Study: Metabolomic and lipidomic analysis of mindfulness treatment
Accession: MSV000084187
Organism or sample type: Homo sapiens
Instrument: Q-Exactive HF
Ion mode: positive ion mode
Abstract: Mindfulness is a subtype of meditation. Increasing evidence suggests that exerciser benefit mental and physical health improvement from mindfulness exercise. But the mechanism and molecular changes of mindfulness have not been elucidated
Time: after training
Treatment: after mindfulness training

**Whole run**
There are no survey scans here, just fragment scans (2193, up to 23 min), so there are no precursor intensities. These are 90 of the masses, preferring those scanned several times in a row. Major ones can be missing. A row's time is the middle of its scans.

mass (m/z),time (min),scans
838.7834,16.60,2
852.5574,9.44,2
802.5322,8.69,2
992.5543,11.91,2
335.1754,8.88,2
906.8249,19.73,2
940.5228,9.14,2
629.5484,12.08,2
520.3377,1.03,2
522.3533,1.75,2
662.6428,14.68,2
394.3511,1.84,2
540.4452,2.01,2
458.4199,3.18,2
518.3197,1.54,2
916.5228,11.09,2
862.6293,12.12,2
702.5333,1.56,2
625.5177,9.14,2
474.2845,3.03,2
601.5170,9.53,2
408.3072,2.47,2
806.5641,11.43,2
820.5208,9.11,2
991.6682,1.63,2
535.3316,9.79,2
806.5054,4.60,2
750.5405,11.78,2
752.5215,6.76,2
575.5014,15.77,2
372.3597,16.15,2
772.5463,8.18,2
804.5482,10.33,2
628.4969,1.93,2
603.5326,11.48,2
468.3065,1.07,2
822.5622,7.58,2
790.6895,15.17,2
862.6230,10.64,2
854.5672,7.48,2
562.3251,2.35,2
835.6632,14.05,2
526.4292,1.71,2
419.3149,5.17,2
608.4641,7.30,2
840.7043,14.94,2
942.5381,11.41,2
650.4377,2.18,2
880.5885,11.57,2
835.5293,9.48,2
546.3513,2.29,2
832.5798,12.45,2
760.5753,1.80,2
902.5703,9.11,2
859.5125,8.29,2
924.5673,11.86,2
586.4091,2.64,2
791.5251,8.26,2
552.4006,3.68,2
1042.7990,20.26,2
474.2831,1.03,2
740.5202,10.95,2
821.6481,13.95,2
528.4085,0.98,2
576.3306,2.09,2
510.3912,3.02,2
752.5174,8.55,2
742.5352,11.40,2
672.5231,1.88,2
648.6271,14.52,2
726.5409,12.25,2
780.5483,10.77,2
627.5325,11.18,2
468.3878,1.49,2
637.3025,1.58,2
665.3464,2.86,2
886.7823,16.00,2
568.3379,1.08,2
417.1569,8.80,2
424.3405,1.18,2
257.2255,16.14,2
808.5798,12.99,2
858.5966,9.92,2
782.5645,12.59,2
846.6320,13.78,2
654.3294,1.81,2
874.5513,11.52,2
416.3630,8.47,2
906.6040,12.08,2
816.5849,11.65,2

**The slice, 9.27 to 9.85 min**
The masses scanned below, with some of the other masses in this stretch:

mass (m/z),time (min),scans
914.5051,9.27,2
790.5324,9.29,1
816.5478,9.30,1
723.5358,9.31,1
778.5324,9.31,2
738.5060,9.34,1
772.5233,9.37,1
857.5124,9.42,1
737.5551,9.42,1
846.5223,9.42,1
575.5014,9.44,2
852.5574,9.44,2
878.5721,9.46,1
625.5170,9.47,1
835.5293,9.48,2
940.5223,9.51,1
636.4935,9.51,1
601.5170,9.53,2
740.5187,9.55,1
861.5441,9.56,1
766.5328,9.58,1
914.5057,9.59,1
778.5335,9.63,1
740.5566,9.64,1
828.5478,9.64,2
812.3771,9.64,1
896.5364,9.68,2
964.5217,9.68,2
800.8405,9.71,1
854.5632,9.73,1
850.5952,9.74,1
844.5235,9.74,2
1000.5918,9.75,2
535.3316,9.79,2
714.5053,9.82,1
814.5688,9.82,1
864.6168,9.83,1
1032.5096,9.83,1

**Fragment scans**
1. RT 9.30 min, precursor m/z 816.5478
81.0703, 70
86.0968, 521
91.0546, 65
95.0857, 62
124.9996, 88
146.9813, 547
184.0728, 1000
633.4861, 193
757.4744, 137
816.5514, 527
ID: Ion formula probably C45H80NNaO8P+. (p = 0.89). Class: Glycerophospholipids. Another ion of the same compound would help confirm this.
Fragment ions:
- 816.5514 = precursor
- 146.9813 = C2H5NaO4P+
- 95.0857 = C7H11+
- 91.0546 = C7H7+
- 86.0968 = C5H12N+
- 81.0703 = C6H9+

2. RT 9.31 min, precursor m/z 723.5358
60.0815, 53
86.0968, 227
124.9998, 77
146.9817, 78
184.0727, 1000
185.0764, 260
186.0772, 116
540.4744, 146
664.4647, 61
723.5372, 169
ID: Ion formula probably C39H77N2NaO6P+. (p = 0.75).
Fragment ions:
- 723.5372 = precursor
- 540.4744 = C34H63NNaO2+
- 146.9817 = C2H5NaO4P+
- 86.0968 = C5H12N+
- 60.0815 = C3H10N+

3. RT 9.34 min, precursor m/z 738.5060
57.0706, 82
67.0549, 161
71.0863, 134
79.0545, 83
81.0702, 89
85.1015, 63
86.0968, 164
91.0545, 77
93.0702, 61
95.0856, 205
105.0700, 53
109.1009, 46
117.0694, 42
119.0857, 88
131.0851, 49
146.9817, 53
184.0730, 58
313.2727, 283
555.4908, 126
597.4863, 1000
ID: Composition C41H73NO8P+; not identified further. (p = 1.00). Class: Glycerophospholipids.
Fragment ions:
- 555.4908 = C34H68O3P+
- 313.2727 = C19H37O3+
- 184.0730 = C5H15NO4P+
- 131.0851 = C10H11+
- 119.0857 = C9H11+
- 117.0694 = C9H9+
- 109.1009 = C8H13+
- 105.0700 = C8H9+
- 95.0856 = C7H11+
- 93.0702 = C7H9+
- 91.0545 = C7H7+
- 86.0968 = C5H12N+
- 85.1015 = C6H13+
- 81.0702 = C6H9+
- 79.0545 = C6H7+
- 71.0863 = C5H11+
- 67.0549 = C5H7+
- 57.0706 = C4H9+

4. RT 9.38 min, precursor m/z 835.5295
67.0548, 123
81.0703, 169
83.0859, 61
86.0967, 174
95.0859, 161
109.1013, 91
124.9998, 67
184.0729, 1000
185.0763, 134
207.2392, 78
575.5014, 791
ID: By mass alone: 109.1013 C8H13+, 95.0859 C7H11+, 86.0967 C5H12N+, 83.0859 C6H11+, 81.0703 C6H9+, 67.0548 C5H7+. No formula scored well. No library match.

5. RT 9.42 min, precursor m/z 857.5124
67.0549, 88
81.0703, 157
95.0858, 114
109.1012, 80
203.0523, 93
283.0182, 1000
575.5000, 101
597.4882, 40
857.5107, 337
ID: Likely formula C43H79O13P ([M+Na]+, ion C43H79NaO13P+). (p = 0.91). Class: Glycerophospholipids. A better scan would help confirm this.
Fragment ions:
- 857.5107 = precursor
- 575.5000 = C35H68NaO4+
- 283.0182 = C6H13NaO9P+
- 203.0523 = C6H12NaO6+
- 109.1012 = C8H13+
- 95.0858 = C7H11+
- 81.0703 = C6H9+
- 67.0549 = C5H7+

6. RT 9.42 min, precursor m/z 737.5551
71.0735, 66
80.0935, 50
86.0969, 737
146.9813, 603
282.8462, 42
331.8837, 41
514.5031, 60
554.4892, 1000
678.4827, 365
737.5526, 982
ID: Losses from the precursor: C3H9N to 678.4827. By mass alone: 86.0969 C5H12N+. No formula scored well. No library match.

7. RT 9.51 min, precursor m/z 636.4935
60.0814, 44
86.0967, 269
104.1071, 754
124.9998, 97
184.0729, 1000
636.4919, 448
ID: A weak lead: LPC 26:0, C34H70NO7P, [M+H]+. (p = 0.58).
Fragment ions:
- 636.4919 = precursor
- 184.0729 = C5H15NO4P+
- 124.9998 = C2H6O4P+
- 104.1071 = C5H14NO+
- 86.0967 = C5H12N+
- 60.0814 = C3H10N+

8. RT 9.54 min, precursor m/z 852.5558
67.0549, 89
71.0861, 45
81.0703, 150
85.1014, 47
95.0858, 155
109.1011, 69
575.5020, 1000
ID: Comes out with scan 5, and the two masses fit one molecule, C43H79O13P, as [M+Na]+ there and [M+NH4]+ here. Lipid: PI 34:2 (C43H79O13P, [M+NH4]+).
Fragment ions:
- 575.5020 = C37H67O4+
- 109.1011 = C8H13+
- 95.0858 = C7H11+
- 85.1014 = C6H13+
- 81.0703 = C6H9+
- 71.0861 = C5H11+
- 67.0549 = C5H7+

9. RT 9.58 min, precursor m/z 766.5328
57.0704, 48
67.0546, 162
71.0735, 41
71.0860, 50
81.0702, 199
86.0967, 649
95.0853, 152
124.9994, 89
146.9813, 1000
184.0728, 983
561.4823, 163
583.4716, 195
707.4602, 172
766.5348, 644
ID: Ion formula probably C41H78NNaO8P+. (p = 0.77). Class: Glycerophospholipids.
Fragment ions:
- 766.5348 = precursor
- 707.4602 = C38H69NaO8P+
- 146.9813 = C2H5NaO4P+
- 95.0853 = C7H11+
- 86.0967 = C5H12N+
- 81.0702 = C6H9+
- 71.0860 = C5H11+
- 67.0546 = C5H7+
- 57.0704 = C4H9+

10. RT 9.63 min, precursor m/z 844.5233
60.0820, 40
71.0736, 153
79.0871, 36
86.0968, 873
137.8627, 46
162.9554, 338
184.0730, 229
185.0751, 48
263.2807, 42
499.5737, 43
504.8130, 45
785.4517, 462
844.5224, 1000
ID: Losses from the precursor: C3H9N to 785.4517. By mass alone: 86.0968 C5H12N+. No formula scored well. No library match.

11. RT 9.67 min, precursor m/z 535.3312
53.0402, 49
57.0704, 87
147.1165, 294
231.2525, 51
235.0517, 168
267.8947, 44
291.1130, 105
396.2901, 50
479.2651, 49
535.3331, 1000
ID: By mass alone: 147.1165 C11H15+, 57.0704 C4H9+. No formula scored well. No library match.

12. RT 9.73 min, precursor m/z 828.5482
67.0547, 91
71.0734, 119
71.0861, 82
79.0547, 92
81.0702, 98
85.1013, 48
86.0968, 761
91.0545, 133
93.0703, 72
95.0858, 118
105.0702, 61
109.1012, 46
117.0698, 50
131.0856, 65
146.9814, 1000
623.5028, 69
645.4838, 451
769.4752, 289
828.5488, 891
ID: Likely formula C46H80NO8P ([M+Na]+, ion C46H80NNaO8P+). (p = 0.82). Class: Glycerophospholipids.
Fragment ions:
- 828.5488 = precursor
- 769.4752 = C43H71NaO8P+
- 146.9814 = C2H5NaO4P+
- 131.0856 = C10H11+
- 117.0698 = C9H9+
- 109.1012 = C8H13+
- 105.0702 = C8H9+
- 95.0858 = C7H11+
- 93.0703 = C7H9+
- 91.0545 = C7H7+
- 86.0968 = C5H12N+
- 85.1013 = C6H13+
- 81.0702 = C6H9+
- 79.0547 = C6H7+
- 71.0861 = C5H11+
- 67.0547 = C5H7+

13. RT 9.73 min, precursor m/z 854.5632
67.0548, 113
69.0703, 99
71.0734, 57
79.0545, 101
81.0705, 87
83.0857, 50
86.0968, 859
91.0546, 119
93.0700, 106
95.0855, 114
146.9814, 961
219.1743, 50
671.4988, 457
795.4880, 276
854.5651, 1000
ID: Likely formula C48H82NO8P ([M+Na]+, ion C48H82NNaO8P+). (p = 0.92). Class: Glycerophospholipids.
Fragment ions:
- 854.5651 = precursor
- 219.1743 = C15H23O+
- 146.9814 = C2H5NaO4P+
- 95.0855 = C7H11+
- 93.0700 = C7H9+
- 91.0546 = C7H7+
- 86.0968 = C5H12N+
- 83.0857 = C6H11+
- 81.0705 = C6H9+
- 79.0545 = C6H7+
- 69.0703 = C5H9+
- 67.0548 = C5H7+

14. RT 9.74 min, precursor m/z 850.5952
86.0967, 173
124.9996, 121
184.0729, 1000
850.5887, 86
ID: Likely formula C48H84NO9P ([M+H]+, ion C48H85NO9P+). (p = 0.89). Class: Glycerophospholipids.
Fragment ions:
- 850.5887 = precursor
- 184.0729 = C5H15NO4P+
- 124.9996 = C2H6O4P+
- 86.0967 = C5H12N+

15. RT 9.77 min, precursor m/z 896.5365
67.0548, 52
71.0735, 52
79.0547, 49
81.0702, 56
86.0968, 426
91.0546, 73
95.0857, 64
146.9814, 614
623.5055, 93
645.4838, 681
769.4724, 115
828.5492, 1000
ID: By mass alone: 95.0857 C7H11+, 91.0546 C7H7+, 86.0968 C5H12N+, 81.0702 C6H9+, 67.0548 C5H7+. No formula scored well. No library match.

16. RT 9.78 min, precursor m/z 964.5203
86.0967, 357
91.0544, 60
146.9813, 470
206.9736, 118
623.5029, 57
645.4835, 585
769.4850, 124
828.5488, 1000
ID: By mass alone: 91.0544 C7H7+, 86.0967 C5H12N+. No formula scored well. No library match.

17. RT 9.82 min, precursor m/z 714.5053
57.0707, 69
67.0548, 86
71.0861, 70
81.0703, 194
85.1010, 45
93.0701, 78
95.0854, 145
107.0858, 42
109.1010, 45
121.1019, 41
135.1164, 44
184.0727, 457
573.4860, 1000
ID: Composition C39H73NO8P+; not identified further. (p = 0.99). Class: Glycerophospholipids.
Fragment ions:
- 573.4860 = C37H65O4+
- 184.0727 = C5H15NO4P+
- 135.1164 = C10H15+
- 121.1019 = C9H13+
- 109.1010 = C8H13+
- 107.0858 = C8H11+
- 95.0854 = C7H11+
- 93.0701 = C7H9+
- 85.1010 = C6H13+
- 81.0703 = C6H9+
- 71.0861 = C5H11+
- 67.0548 = C5H7+
- 57.0707 = C4H9+

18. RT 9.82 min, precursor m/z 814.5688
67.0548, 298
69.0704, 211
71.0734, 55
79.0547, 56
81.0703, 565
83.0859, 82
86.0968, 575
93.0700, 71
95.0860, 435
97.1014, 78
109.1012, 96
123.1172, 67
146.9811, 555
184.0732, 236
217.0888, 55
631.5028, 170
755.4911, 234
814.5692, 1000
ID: By mass alone: 123.1172 C9H15+, 109.1012 C8H13+, 97.1014 C7H13+, 95.0860 C7H11+, 93.0700 C7H9+, 86.0968 C5H12N+, 83.0859 C6H11+, 81.0703 C6H9+, 79.0547 C6H7+, 69.0704 C5H9+, 67.0548 C5H7+. No formula scored well. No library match.

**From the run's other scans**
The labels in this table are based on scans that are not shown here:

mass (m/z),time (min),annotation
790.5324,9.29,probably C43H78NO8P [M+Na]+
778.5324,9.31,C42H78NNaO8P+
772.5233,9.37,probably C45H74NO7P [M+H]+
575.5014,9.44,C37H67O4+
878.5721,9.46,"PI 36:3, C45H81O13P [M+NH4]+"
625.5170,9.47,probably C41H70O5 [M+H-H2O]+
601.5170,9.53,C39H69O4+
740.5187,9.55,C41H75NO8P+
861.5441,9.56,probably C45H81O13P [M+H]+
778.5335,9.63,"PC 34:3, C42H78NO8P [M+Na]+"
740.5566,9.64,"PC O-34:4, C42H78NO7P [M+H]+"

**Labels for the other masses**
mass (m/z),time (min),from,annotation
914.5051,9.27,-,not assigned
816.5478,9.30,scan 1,tentatively C45H80NNaO8P+
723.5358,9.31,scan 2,tentatively C39H77N2NaO6P+
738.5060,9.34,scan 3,C41H73NO8P+
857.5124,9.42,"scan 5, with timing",probably [M+Na]+ of the molecule that gives 852.5574 (PI 34:2)
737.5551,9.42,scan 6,not assigned
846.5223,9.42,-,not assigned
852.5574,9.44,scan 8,"PI 34:2, C43H79O13P [M+NH4]+"
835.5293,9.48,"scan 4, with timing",probably [M+H]+ of the molecule that gives 852.5574 (PI 34:2)
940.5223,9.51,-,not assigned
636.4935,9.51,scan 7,"tentatively LPC 26:0, C34H70NO7P [M+H]+"
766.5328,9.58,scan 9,tentatively C41H78NNaO8P+
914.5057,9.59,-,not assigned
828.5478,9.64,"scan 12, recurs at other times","probably C46H80NO8P [M+Na]+ (perhaps background, or a peak's tail)"
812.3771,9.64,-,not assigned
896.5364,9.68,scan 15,not assigned
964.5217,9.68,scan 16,not assigned
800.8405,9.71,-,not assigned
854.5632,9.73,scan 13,probably C48H82NO8P [M+Na]+
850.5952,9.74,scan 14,probably C48H84NO9P [M+H]+
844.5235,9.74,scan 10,not assigned
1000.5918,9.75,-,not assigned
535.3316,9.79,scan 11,not assigned
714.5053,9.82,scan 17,C39H73NO8P+
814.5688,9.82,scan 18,not assigned
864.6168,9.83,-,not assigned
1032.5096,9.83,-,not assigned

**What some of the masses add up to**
- At 9.44 min, 3 masses probably come from one molecule, PI 34:2 (C43H79O13P): 852.5574 [M+NH4]+, 835.5293 [M+H]+ and 857.5124 [M+Na]+.